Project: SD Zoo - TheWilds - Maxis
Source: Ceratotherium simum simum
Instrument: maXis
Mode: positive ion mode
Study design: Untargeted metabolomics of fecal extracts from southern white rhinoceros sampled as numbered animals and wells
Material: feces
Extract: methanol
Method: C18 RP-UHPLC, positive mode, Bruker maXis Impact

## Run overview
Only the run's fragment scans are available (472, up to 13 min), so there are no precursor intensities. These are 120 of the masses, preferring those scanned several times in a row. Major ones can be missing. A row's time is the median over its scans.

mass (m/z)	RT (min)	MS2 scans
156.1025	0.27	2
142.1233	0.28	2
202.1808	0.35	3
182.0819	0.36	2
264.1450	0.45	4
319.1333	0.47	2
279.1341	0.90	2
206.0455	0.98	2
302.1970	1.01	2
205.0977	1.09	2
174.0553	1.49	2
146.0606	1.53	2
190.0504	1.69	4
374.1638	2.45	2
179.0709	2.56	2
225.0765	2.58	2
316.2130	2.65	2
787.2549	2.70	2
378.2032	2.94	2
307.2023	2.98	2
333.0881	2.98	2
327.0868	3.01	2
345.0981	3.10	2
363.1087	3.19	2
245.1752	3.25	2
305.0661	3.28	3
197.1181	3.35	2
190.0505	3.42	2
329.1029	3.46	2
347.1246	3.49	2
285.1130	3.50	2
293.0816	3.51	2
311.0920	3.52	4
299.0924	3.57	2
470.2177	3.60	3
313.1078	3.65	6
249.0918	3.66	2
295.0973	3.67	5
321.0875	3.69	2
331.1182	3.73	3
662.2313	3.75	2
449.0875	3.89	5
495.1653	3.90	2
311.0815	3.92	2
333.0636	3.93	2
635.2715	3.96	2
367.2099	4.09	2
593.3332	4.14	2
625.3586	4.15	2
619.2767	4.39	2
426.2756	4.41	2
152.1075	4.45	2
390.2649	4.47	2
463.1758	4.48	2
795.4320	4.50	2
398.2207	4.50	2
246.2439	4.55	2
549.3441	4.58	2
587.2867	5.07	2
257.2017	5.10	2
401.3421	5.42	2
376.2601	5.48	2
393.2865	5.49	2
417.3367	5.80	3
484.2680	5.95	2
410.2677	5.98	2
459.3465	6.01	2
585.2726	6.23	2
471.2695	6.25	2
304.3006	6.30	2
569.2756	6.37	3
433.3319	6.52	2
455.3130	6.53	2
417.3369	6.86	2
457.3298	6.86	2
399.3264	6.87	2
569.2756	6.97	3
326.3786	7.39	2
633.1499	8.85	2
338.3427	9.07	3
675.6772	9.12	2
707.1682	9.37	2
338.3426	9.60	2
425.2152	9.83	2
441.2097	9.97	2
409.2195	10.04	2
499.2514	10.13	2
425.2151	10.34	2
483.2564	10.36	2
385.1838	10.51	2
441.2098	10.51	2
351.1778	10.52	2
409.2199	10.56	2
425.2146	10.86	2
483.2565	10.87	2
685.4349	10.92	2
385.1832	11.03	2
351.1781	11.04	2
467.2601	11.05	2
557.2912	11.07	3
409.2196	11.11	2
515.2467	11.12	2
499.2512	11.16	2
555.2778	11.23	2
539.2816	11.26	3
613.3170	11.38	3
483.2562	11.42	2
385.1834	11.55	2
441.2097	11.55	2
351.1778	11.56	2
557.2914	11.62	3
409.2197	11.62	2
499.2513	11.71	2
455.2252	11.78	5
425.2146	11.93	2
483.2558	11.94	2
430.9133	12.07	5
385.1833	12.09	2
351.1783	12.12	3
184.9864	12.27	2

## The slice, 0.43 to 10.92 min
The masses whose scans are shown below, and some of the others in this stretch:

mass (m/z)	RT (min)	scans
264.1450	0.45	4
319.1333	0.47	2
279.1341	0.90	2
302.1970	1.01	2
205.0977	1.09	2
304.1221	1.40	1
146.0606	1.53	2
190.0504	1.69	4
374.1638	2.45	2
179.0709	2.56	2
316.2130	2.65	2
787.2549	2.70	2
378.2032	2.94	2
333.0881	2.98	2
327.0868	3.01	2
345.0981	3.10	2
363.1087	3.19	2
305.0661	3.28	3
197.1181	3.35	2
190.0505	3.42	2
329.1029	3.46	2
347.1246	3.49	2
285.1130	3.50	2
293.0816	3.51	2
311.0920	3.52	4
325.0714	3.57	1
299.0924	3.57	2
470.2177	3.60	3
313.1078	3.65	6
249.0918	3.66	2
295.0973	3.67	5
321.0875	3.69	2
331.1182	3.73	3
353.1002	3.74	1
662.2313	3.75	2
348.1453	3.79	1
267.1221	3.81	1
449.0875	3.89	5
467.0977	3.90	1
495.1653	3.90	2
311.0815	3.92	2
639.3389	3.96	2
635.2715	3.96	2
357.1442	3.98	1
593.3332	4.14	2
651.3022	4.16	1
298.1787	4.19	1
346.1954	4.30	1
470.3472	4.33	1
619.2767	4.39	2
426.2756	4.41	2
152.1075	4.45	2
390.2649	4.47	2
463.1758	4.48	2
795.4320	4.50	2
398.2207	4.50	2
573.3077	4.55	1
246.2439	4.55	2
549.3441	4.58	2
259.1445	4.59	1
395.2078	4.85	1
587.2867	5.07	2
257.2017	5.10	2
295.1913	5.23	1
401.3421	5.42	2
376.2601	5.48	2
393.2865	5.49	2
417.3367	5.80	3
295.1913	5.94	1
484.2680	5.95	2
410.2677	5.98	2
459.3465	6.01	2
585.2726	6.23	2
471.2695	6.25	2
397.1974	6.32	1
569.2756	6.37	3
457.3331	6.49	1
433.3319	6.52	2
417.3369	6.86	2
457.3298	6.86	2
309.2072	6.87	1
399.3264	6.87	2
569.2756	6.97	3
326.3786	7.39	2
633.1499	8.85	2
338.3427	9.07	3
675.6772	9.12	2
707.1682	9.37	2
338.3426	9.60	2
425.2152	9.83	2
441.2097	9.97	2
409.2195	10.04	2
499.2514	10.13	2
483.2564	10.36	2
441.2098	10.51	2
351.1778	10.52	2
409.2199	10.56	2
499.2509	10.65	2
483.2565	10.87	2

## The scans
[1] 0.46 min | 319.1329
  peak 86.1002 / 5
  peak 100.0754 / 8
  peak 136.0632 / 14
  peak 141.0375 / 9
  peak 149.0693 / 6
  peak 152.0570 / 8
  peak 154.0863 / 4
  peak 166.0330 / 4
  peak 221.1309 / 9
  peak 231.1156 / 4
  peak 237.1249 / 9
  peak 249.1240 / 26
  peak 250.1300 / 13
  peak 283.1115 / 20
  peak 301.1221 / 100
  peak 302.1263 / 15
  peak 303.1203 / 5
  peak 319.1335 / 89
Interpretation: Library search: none. Tentative formulas, best first: C13H23N2O5S+ 0.46. Mass differences fit H2O to 301.1221, 2 H2O to 283.1115.

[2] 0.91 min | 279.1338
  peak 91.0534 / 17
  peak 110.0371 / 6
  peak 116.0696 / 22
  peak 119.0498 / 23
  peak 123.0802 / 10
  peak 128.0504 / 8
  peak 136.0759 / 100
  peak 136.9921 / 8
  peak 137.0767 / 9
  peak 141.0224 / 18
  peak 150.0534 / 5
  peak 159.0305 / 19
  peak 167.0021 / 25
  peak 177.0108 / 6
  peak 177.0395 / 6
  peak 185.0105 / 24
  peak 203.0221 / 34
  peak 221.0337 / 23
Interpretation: Fragments: 136.0759 C8H10NO+, 119.0498 C8H7O+, 116.0696 C5H10NO2+. Tentative composition C14H19N2O4+. (p = 0.65) Likely class: Carboxylic acids and derivatives.

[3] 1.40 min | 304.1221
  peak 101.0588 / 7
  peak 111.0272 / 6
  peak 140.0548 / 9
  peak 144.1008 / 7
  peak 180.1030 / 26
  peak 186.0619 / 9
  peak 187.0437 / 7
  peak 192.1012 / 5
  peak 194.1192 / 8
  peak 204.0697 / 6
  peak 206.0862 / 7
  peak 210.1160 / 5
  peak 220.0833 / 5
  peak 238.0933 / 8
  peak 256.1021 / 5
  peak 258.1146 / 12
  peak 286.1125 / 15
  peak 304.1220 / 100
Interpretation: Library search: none. Tentative formulas, best first: C13H22NO5S+ 0.51. The first would be C13H21NO5S as [M+H]+. Under C13H22NO5S+: assigned product ions: 286.1125 C13H20NO4S+, 258.1146 C12H20NO3S+, 180.1030 C10H14NO2+. Mass differences fit H2O to 286.1125.

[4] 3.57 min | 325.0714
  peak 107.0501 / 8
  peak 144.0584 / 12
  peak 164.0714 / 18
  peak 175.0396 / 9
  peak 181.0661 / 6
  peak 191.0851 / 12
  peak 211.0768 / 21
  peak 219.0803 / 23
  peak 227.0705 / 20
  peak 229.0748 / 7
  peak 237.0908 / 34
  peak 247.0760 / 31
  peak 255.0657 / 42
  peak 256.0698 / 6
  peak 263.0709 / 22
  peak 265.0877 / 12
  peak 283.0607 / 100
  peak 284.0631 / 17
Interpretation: Assigned product ions: 283.0607 C16H11O5+, 255.0657 C15H11O4+. Ion C18H13O6+, likely [M+H]+ of C18H12O6; structure open. (p = 0.77)

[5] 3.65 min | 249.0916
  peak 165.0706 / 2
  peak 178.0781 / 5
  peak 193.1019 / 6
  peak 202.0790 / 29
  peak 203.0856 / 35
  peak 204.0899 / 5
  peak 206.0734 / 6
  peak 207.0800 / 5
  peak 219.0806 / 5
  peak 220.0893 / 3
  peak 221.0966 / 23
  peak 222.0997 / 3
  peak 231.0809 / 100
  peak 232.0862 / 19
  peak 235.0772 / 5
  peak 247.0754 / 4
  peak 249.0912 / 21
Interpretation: Peaks explained: 231.0809 C17H11O+, 203.0856 C16H11+. Ion C17H13O2+, likely [M+H]+ of C17H12O2; structure open. (p = 0.86).
Ranked candidates for C17H12O2 [M+H]+:
- 3,3'-spirobi[indene]-4,4'-diol, Oc1cccc2c1C1(C=C2)C=Cc2cccc(O)c21 8%
- 10,12-dihydrobenzo[b]xanthen-9-one, O=C1C=Cc2cc3c(cc2C1)Cc1ccccc1O3 6%
- not listed 86%

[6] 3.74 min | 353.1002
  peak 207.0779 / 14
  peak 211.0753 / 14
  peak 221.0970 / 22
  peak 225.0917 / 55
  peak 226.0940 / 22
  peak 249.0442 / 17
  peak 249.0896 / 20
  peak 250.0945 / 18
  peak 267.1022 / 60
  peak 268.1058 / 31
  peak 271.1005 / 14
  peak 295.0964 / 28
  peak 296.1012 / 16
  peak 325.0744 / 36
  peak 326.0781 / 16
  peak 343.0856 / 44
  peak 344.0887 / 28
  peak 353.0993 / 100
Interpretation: Ion C18H18NaO6+, likely [M+Na]+ of C18H18O6; structure open. This scan alone may not settle the call. (p = 0.72)

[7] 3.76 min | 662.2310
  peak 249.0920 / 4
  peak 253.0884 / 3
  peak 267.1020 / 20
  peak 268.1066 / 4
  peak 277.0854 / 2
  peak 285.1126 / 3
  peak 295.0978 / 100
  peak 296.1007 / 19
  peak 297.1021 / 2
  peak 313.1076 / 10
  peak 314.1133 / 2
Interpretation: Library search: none. Tentative formulas, best first: C28H40NO17+ 0.47.

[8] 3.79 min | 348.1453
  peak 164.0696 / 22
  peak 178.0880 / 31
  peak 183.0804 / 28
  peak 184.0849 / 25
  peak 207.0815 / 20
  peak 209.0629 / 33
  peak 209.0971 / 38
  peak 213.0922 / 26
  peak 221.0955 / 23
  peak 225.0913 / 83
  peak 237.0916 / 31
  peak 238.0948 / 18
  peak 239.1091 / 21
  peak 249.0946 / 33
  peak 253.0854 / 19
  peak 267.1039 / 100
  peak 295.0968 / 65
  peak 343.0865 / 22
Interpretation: Comes out with scan 6, and together they fit one molecule, C18H18O6, as [M+Na]+ there and [M+NH4]+ here. So this ion is probably C18H22NO6+.

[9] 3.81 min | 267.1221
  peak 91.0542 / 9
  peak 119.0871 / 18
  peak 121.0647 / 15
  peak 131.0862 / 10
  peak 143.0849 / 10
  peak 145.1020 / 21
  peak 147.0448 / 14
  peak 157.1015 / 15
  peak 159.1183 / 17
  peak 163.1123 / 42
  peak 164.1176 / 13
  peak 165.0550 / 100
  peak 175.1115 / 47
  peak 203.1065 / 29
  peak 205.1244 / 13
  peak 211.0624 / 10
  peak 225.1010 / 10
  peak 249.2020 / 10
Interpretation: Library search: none. Tentative formulas, best first: C14H19O5+ 0.85. Under C14H19O5+: fragment formulas: 203.1065 C13H15O2+, 175.1115 C12H15O+, 165.0550 C9H9O3+, 163.1123 C11H15O+. Mass differences fit CH2O2 + H2O to 203.1065, C6H10O4 to 121.0647.

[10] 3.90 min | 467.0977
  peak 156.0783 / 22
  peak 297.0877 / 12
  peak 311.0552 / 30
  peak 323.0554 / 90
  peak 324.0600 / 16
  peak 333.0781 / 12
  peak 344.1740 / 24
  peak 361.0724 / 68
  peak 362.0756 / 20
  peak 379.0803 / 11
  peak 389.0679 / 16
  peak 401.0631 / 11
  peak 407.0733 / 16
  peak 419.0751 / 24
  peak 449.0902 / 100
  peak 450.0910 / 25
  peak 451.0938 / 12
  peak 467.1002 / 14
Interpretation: Ion C24H19O10+, likely [M+H]+ of C24H18O10; structure open. (p = 0.89)

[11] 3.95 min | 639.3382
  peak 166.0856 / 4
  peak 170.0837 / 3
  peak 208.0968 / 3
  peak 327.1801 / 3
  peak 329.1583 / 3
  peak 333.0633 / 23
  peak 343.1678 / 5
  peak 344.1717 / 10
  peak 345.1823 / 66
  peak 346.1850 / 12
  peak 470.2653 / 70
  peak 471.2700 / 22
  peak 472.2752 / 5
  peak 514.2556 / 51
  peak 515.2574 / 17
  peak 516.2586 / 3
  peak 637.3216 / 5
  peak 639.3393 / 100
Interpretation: Tentative composition C34H47N4O8+. (p = 0.66)

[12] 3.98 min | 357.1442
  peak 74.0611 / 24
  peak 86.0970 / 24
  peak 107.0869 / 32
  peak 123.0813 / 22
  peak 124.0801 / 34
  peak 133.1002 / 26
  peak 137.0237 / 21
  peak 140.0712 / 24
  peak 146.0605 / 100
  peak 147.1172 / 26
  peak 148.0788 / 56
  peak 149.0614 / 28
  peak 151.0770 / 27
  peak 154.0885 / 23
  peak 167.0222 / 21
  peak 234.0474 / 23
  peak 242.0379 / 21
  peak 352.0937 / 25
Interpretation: Ion C17H22N2NaO5+, likely [M+Na]+ of C17H22N2O5; structure open. Another ion of the same compound would help confirm this. (p = 0.74)

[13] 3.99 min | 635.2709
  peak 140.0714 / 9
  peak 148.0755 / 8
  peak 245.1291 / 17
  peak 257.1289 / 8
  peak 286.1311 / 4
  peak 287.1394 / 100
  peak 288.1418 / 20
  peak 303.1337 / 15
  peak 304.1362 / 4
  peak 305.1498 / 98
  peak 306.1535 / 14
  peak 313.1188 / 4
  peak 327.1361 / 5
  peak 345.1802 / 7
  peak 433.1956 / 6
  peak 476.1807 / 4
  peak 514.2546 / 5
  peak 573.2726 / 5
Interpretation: Peaks explained: 245.1291 C14H17N2O2+, 140.0714 C7H10NO2+. Ion C33H39N4O9+, likely [M+H]+ of C33H38N4O9; structure open. (p = 0.76) Likely class: Tetrapyrroles and derivatives.

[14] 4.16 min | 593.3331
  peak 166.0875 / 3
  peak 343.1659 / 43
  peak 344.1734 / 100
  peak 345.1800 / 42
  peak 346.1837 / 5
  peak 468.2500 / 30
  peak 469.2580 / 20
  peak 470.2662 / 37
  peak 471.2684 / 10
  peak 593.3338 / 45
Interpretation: Assigned ions: 470.2662 C26H36N3O5+, 468.2500 C26H34N3O5+. Ion C33H45N4O6+, likely [M+H]+ of C33H44N4O6; structure open. (p = 0.87). Likely class: Tetrapyrroles and derivatives.
Ranked candidates for C33H44N4O6 [M+H]+:
- CCC1=C(C)C(=O)NC1CC1=NC(=Cc2[nH]c(CC3NC(=O)C(CC)C3C)c(C)c2CCC(=O)O)C(CCC(=O)O)=C1C (in silico) 12%
- CCC=C(C)C(Cc1[nH]c(C=C2N=C(CC3NC(=O)C(C)=C3CC)C(C)=C2CCC(=O)O)c(CCC(=O)O)c1C)NC=O 4%
- not listed 84%

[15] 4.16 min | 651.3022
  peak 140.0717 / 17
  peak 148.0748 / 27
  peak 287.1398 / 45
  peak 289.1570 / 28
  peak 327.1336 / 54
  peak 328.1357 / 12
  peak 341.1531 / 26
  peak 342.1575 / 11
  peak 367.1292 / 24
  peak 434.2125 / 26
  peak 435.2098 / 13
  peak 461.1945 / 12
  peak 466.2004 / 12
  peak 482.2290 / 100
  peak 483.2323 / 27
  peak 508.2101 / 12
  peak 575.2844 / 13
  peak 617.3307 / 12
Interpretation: Peaks explained: 575.2844 C32H39N4O6+, 482.2290 C26H32N3O6+, 466.2004 C25H28N3O6+, 435.2098 C17H31N4O9+, 287.1398 C16H19N2O3+, 140.0717 C7H10NO2+. Ion C34H43N4O9+, likely [M+H]+ of C34H42N4O9; structure open. (p = 0.77)

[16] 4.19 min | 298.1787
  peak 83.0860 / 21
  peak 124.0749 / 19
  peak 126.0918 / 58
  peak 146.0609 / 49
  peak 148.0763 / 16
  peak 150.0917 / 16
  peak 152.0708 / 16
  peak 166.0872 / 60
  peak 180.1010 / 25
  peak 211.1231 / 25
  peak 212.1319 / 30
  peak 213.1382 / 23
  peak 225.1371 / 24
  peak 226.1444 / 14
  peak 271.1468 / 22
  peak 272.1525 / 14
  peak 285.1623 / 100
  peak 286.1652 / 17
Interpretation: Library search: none. No formula scored well. Low-mass fragments fit 83.0860 C6H11+.

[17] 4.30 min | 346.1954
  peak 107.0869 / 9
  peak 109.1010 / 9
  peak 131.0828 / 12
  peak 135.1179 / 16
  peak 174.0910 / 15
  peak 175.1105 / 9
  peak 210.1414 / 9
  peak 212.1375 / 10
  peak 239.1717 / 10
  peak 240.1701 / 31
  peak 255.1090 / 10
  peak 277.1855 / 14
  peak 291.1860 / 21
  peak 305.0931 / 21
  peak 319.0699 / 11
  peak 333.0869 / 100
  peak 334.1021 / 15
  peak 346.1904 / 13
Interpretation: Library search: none. No formula scored well. Low-mass fragments fit 135.1179 C10H15+, 107.0869 C8H11+.

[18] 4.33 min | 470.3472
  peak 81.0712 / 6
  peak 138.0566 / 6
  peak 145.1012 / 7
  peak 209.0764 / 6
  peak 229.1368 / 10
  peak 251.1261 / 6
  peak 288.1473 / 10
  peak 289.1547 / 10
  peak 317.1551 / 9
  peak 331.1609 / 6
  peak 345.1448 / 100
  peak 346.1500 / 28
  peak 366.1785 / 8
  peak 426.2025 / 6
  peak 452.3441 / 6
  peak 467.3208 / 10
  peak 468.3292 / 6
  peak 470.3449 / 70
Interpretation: Tentative composition C26H48NO6+. This scan alone may not settle the call. Some main peaks are unassigned, so the spectrum may be mixed.

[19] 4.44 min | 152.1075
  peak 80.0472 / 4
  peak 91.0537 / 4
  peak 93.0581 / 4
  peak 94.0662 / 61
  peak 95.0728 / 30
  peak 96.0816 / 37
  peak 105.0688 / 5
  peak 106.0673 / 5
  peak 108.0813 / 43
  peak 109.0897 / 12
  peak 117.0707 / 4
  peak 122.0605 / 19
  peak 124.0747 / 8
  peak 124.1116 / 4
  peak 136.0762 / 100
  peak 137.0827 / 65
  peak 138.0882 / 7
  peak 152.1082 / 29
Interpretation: Fragment formulas: 136.0762 C8H10NO+, 108.0813 C7H10N+, 94.0662 C6H8N+. Ion C9H14NO+, likely [M+H]+ of C9H13NO; structure open. (p = 0.87) Likely class: Pyridines and derivatives.

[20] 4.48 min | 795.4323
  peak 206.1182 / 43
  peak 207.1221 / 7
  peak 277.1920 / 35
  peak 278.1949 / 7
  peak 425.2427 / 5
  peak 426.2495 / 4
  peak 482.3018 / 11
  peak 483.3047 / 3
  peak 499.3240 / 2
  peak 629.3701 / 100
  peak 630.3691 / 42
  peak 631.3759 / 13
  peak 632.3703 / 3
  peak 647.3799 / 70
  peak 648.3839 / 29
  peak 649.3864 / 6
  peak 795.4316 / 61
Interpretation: Fragment formulas: 630.3691 C41H48N3O3+, 206.1182 C12H16NO2+. Tentatively O=C(CCc1ccc(O)cc1)NCCCN(CCCCN(CCCNC(=O)CCc1ccc(O)cc1)C(=O)CCc1ccc(O)cc1)C(=O)CCc1ccc(O)cc1 (C46H58N4O8, [M+H]+). (p = 0.54).
Ranked candidates for C46H58N4O8 [M+H]+:
- O=C(CCc1ccc(O)cc1)NCCCN(CCCCN(CCCNC(=O)CCc1ccc(O)cc1)C(=O)CCc1ccc(O)cc1)C(=O)CCc1ccc(O)cc1 54%
- not listed 46%

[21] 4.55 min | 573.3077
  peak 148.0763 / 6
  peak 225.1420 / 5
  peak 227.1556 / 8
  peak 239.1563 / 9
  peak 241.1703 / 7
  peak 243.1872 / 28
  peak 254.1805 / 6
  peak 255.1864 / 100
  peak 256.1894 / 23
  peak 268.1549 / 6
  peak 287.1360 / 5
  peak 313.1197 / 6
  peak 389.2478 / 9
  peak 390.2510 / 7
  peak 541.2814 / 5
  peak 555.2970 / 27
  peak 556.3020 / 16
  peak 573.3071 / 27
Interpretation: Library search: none. Tentative formulas, best first: C33H41N4O5+ 0.16. Mass differences fit H2O to 555.2970.

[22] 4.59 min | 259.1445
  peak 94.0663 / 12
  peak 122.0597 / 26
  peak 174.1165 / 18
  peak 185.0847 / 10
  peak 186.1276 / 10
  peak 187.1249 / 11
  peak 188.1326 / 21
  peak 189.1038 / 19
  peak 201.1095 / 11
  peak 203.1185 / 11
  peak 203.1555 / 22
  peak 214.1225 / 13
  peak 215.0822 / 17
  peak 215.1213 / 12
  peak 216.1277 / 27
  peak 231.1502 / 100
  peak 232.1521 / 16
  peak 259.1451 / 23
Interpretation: Assigned product ions: 231.1502 C14H19N2O+, 122.0597 C7H8NO+. Tentative composition C15H19N2O2+. (p = 0.55)

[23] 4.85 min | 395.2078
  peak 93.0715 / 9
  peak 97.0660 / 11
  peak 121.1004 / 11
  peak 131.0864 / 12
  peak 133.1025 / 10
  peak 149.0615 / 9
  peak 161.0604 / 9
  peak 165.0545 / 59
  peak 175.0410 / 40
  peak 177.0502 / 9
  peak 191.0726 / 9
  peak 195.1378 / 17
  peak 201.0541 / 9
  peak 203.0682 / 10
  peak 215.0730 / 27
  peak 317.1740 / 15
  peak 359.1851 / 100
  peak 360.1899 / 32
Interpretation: Assigned ions: 359.1851 C21H27O5+, 165.0545 C9H9O3+. Ion C21H31O7+, likely [M+H]+ of C21H30O7; structure open. (p = 0.82)

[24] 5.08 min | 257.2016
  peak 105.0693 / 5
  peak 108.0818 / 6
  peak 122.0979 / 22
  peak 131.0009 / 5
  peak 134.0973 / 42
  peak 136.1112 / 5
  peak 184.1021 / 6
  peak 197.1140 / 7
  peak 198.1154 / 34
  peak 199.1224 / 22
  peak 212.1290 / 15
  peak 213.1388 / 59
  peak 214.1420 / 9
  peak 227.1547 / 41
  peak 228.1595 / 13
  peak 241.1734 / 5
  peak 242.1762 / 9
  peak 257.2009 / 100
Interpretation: Fragment formulas: 227.1547 C15H19N2+, 213.1388 C14H17N2+, 134.0973 C9H12N+, 122.0979 C8H12N+. Tentatively CCC1=C(C)C(=Cc2[nH]c(C)c(CC)c2C)N=C1C or a related isomer (C17H24N2, [M+H]+). (p = 0.52).
Ranked candidates for C17H24N2 [M+H]+:
- CCC1=C(C)C(=Cc2[nH]c(C)c(CC)c2C)N=C1C 31%
- CCC1=C(C)C(C)=NC1=Cc1[nH]c(C)c(CC)c1C 14%
- CCC1=C(CC)C(=Cc2[nH]cc(CC)c2CC)N=C1 6%
- CCC1=C(C)C(C)=NC1=Cc1[nH]c(C)c(C)c1CC 4%
- not listed 45%

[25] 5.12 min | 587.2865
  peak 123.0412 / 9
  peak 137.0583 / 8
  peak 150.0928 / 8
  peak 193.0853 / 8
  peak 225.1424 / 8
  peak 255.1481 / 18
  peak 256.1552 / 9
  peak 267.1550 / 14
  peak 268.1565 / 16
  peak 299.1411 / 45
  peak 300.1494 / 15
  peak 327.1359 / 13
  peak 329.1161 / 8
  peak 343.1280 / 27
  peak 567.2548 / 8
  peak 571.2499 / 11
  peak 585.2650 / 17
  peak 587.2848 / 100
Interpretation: Ion C33H39N4O6+, likely [M+H]+ of C33H38N4O6; structure open. This scan alone may not settle the call. (p = 0.70).
Ranked candidates for C33H38N4O6 [M+H]+:
- CC=C1C(=Cc2[nH]c(C=c3[nH]c(=CC4=NC(=O)C(CC)=C4C)c(C)c3CCC(=O)O)c(CCC(=O)O)c2C)N=C(O)C1C 14%
- not listed 86%

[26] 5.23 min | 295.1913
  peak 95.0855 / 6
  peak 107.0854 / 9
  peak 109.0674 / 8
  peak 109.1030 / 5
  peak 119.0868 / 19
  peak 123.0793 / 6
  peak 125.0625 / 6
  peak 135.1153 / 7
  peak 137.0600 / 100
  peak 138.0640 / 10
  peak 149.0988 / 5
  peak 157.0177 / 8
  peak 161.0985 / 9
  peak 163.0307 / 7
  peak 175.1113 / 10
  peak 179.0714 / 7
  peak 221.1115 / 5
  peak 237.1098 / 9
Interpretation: Peaks explained: 175.1113 C12H15O+, 161.0985 C11H13O+, 137.0600 C8H9O2+, 119.0868 C9H11+. Ion C17H27O4+, likely [M+H]+ of C17H26O4; structure open. (p = 0.82)

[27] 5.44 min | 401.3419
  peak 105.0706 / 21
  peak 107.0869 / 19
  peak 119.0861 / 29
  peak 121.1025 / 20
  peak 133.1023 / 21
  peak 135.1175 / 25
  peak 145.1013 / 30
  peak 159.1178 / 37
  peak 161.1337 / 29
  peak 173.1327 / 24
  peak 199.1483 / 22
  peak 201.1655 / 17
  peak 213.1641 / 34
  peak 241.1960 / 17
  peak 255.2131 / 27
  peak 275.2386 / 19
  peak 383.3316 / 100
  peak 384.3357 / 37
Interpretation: Assigned ions: 383.3316 C27H43O+, 213.1641 C16H21+, 161.1337 C12H17+, 159.1178 C12H15+, 145.1013 C11H13+, 119.0861 C9H11+. Ion formula C27H45O2+; adduct and structure open. (p = 1.00). Likely class: Steroids and steroid derivatives.
Ranked candidates for C27H48O4 [M+H-2H2O]+:
- 5beta-cholestane-3alpha,7alpha,12alpha,26-tetrol, CC(CO)CCCC(C)C1CCC2C3C(O)CC4CC(O)CCC4(C)C3CC(O)C12C 49%
- Cholestane-3,5,6,26-tetrol, CC(CO)CCCC(C)C1CCC2C3CC(O)C4(O)CC(O)CCC4(C)C3CCC12C 5%
- not listed 46%

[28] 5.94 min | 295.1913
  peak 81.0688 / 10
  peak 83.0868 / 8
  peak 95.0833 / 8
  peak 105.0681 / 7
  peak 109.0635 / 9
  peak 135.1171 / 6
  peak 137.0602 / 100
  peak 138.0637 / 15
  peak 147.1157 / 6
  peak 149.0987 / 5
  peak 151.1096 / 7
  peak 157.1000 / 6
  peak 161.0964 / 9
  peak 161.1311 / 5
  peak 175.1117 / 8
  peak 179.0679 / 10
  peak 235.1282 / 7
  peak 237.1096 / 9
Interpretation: Ion C17H27O4+, likely [M+H]+ of C17H26O4; structure open. This scan alone may not settle the call. (p = 0.79)

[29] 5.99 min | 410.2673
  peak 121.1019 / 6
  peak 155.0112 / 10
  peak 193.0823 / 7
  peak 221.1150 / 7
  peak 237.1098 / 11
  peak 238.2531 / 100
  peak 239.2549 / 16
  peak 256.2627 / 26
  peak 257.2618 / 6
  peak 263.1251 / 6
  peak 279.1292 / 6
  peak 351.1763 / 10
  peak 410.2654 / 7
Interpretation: Probably LPE O-14:1, C19H40NO6P, as [M+H]+. This scan alone may not settle the call. (p = 0.88)

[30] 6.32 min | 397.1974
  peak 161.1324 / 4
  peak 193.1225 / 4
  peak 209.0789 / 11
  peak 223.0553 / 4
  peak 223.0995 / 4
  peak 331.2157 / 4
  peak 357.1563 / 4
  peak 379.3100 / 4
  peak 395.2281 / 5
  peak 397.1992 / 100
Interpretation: Tentative composition C22H30NaO5+. This scan alone may not settle the call. (p = 0.69)

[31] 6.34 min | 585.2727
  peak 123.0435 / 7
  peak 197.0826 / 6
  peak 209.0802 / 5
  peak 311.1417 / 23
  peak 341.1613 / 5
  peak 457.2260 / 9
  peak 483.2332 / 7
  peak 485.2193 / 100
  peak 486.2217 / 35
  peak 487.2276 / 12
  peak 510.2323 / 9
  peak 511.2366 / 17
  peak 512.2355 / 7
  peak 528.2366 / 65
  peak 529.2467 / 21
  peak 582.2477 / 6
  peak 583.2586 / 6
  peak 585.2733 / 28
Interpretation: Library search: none. Tentative formulas, best first: C33H37N4O6+ 0.13.

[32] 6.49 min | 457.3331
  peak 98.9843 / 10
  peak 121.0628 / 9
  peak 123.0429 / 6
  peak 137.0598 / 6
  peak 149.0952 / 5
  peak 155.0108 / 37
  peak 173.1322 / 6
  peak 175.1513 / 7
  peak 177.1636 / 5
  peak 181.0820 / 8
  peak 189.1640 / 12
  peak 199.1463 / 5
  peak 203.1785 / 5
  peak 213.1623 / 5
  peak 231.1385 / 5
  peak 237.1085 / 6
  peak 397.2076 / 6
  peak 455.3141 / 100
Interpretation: Ion formula C29H45O4+; adduct and structure open. This scan alone may not settle the call.

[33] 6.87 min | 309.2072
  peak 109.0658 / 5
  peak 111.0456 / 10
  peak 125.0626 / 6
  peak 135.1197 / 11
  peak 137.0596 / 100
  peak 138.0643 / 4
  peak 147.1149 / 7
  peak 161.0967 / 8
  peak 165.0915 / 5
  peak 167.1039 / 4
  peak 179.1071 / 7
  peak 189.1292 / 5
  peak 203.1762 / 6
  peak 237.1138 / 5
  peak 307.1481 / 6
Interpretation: Ion C18H29O4+, likely [M+H]+ of C18H28O4; structure open. (p = 0.80)

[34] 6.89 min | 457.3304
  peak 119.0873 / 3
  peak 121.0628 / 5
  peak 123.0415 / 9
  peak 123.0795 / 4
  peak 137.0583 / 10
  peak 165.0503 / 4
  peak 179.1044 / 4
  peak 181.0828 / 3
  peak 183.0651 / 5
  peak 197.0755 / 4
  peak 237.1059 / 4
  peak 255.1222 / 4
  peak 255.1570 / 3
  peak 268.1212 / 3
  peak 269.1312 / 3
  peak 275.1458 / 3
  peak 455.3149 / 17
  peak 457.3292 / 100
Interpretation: Tentative composition C27H46NaO4+. This scan alone may not settle the call. (p = 0.76)

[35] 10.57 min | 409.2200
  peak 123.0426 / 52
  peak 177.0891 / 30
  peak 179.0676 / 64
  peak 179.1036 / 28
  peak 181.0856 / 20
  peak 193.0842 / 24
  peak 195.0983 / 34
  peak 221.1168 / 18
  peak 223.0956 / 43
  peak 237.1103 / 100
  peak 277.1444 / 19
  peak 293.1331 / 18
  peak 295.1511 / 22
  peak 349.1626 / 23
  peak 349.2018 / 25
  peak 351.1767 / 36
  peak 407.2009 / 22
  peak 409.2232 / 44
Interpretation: Tentative composition C20H34NaO7+. This scan alone may not settle the call. (p = 0.66)

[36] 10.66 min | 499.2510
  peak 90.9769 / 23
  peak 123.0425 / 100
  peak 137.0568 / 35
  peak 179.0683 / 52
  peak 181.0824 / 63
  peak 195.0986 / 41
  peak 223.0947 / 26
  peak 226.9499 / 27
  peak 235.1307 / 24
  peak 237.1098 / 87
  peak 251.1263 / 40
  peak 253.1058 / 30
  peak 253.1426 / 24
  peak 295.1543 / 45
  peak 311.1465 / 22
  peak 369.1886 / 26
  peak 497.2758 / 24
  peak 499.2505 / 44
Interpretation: Tentative composition C23H40NaO10+. This scan alone may not settle the call. (p = 0.70)

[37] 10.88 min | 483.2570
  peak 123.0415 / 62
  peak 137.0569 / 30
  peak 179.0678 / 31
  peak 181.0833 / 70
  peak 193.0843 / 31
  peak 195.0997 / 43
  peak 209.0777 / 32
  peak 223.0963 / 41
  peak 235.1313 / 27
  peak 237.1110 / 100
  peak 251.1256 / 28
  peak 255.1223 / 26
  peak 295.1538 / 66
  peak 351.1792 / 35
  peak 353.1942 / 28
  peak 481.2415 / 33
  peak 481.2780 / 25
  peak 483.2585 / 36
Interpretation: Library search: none. Tentative formulas, best first: C20H39N2O11+ 0.08.

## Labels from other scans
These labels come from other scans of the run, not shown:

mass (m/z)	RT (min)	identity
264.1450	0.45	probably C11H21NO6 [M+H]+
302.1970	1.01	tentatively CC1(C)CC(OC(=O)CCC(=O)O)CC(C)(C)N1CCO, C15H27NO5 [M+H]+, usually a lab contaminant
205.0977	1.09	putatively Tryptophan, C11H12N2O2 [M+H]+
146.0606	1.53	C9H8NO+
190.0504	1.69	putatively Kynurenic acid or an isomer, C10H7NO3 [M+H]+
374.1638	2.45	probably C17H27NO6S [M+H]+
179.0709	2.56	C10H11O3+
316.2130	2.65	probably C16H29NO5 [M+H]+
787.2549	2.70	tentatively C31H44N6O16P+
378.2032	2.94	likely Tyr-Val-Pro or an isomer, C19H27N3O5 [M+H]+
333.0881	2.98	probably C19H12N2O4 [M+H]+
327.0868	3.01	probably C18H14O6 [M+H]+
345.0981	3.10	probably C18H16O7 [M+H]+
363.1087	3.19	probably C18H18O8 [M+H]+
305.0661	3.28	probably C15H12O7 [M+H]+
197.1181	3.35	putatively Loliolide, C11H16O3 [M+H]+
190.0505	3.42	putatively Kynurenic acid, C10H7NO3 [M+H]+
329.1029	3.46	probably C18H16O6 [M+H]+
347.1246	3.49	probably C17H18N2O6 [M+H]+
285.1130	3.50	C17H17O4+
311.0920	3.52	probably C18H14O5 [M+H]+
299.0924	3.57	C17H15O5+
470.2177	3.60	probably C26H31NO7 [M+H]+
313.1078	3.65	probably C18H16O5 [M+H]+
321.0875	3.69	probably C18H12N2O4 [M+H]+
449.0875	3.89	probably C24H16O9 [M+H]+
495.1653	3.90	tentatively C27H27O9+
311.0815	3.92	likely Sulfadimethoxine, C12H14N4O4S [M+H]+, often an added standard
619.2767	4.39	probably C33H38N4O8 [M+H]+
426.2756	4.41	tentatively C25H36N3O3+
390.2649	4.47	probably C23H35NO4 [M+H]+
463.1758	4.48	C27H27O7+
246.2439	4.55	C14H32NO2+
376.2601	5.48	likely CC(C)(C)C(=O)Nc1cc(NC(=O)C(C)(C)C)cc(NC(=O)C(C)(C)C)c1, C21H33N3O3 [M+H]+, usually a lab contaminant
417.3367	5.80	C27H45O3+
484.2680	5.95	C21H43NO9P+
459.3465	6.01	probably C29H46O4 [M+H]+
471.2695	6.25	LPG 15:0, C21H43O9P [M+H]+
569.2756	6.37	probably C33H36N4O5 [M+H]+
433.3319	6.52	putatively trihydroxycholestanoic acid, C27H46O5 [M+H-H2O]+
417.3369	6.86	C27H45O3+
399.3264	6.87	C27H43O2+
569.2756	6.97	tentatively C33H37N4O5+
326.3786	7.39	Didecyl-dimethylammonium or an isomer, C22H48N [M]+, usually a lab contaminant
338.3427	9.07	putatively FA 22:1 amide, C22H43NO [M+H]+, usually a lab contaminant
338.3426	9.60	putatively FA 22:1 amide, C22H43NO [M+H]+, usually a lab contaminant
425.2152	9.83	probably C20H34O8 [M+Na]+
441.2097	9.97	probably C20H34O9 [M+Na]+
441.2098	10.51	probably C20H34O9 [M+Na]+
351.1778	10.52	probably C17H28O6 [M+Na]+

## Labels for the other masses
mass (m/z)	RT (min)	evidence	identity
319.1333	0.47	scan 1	unlabelled
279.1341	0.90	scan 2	tentatively C14H19N2O4+
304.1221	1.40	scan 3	unlabelled
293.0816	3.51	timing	probably [M+H-2H2O]+ of the molecule that gives 329.1029 (C18H16O6)
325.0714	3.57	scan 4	probably C18H12O6 [M+H]+
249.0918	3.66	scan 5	probably C17H12O2 [M+H]+
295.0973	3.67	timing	probably [M+H-2H2O]+ of the molecule that gives 353.1002 (C18H18O6)
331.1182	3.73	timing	probably [M+H]+ of the molecule that gives 353.1002 (C18H18O6)
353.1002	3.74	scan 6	probably C18H18O6 [M+Na]+
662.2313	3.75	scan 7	unlabelled
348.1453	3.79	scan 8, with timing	probably [M+NH4]+ of the molecule that gives 353.1002 (C18H18O6)
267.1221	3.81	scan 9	unlabelled
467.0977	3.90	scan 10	probably C24H18O10 [M+H]+
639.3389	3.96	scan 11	tentatively C34H47N4O8+
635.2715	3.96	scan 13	probably C33H38N4O9 [M+H]+
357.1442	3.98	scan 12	probably C17H22N2O5 [M+Na]+
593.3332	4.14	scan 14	probably C33H44N4O6 [M+H]+
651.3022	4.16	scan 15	probably C34H42N4O9 [M+H]+
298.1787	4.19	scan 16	unlabelled
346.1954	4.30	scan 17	unlabelled
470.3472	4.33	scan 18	tentatively C26H48NO6+ (the spectrum may be mixed)
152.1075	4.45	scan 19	probably C9H13NO [M+H]+
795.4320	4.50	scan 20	tentatively O=C(CCc1ccc(O)cc1)NCCCN(CCCCN(CCCNC(=O)CCc1ccc(O)cc1)C(=O)CCc1ccc(O)cc1)C(=O)CCc1ccc(O)cc1, C46H58N4O8 [M+H]+
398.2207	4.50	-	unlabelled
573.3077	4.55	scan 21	unlabelled
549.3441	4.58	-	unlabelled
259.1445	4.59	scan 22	tentatively C15H19N2O2+
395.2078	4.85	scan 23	probably C21H30O7 [M+H]+
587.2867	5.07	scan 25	probably C33H38N4O6 [M+H]+
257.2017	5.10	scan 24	tentatively CCC1=C(C)C(=Cc2[nH]c(C)c(CC)c2C)N=C1C or an isomer, C17H24N2 [M+H]+
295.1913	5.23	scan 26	probably C17H26O4 [M+H]+
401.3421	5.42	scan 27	C27H45O2+
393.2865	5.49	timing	probably [M+NH4]+ of the molecule that gives 376.2601 (C21H33N3O3), usually a lab contaminant
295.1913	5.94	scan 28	probably C17H26O4 [M+H]+
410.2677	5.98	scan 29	likely LPE O-14:1, C19H40NO6P [M+H]+
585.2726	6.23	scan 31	unlabelled
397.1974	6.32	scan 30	tentatively C22H30NaO5+
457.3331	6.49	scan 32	probably C29H45O4+
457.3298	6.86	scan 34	tentatively C27H46NaO4+
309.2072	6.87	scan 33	probably C18H28O4 [M+H]+
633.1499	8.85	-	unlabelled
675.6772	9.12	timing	probably [2M+H]+ of the molecule that gives 338.3427 (putatively FA 22:1 amide), usually a lab contaminant
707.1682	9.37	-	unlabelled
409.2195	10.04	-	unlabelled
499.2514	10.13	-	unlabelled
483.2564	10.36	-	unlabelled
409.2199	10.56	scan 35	tentatively C20H34NaO7+
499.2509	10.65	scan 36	tentatively C23H40NaO10+
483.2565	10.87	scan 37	unlabelled

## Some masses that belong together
- At 3.46 min, 2 masses probably come from one molecule, C18H16O6: 329.1029 [M+H]+ and 293.0816 [M+H-2H2O]+.
- At 3.74 min, 4 masses probably come from one molecule, C18H18O6: 353.1002 [M+Na]+, 331.1182 [M+H]+, 348.1453 [M+NH4]+ and 295.0973 [M+H-2H2O]+.
- At 5.48 min, 2 masses probably come from one molecule, likely CC(C)(C)C(=O)Nc1cc(NC(=O)C(C)(C)C)cc(NC(=O)C(C)(C)C)c1 (C21H33N3O3), usually a lab contaminant: 376.2601 [M+H]+ and 393.2865 [M+NH4]+.
- At 9.07 min, 2 masses probably come from one molecule, putatively FA 22:1 amide (C22H43NO), usually a lab contaminant: 338.3427 [M+H]+ and 675.6772 [2M+H]+.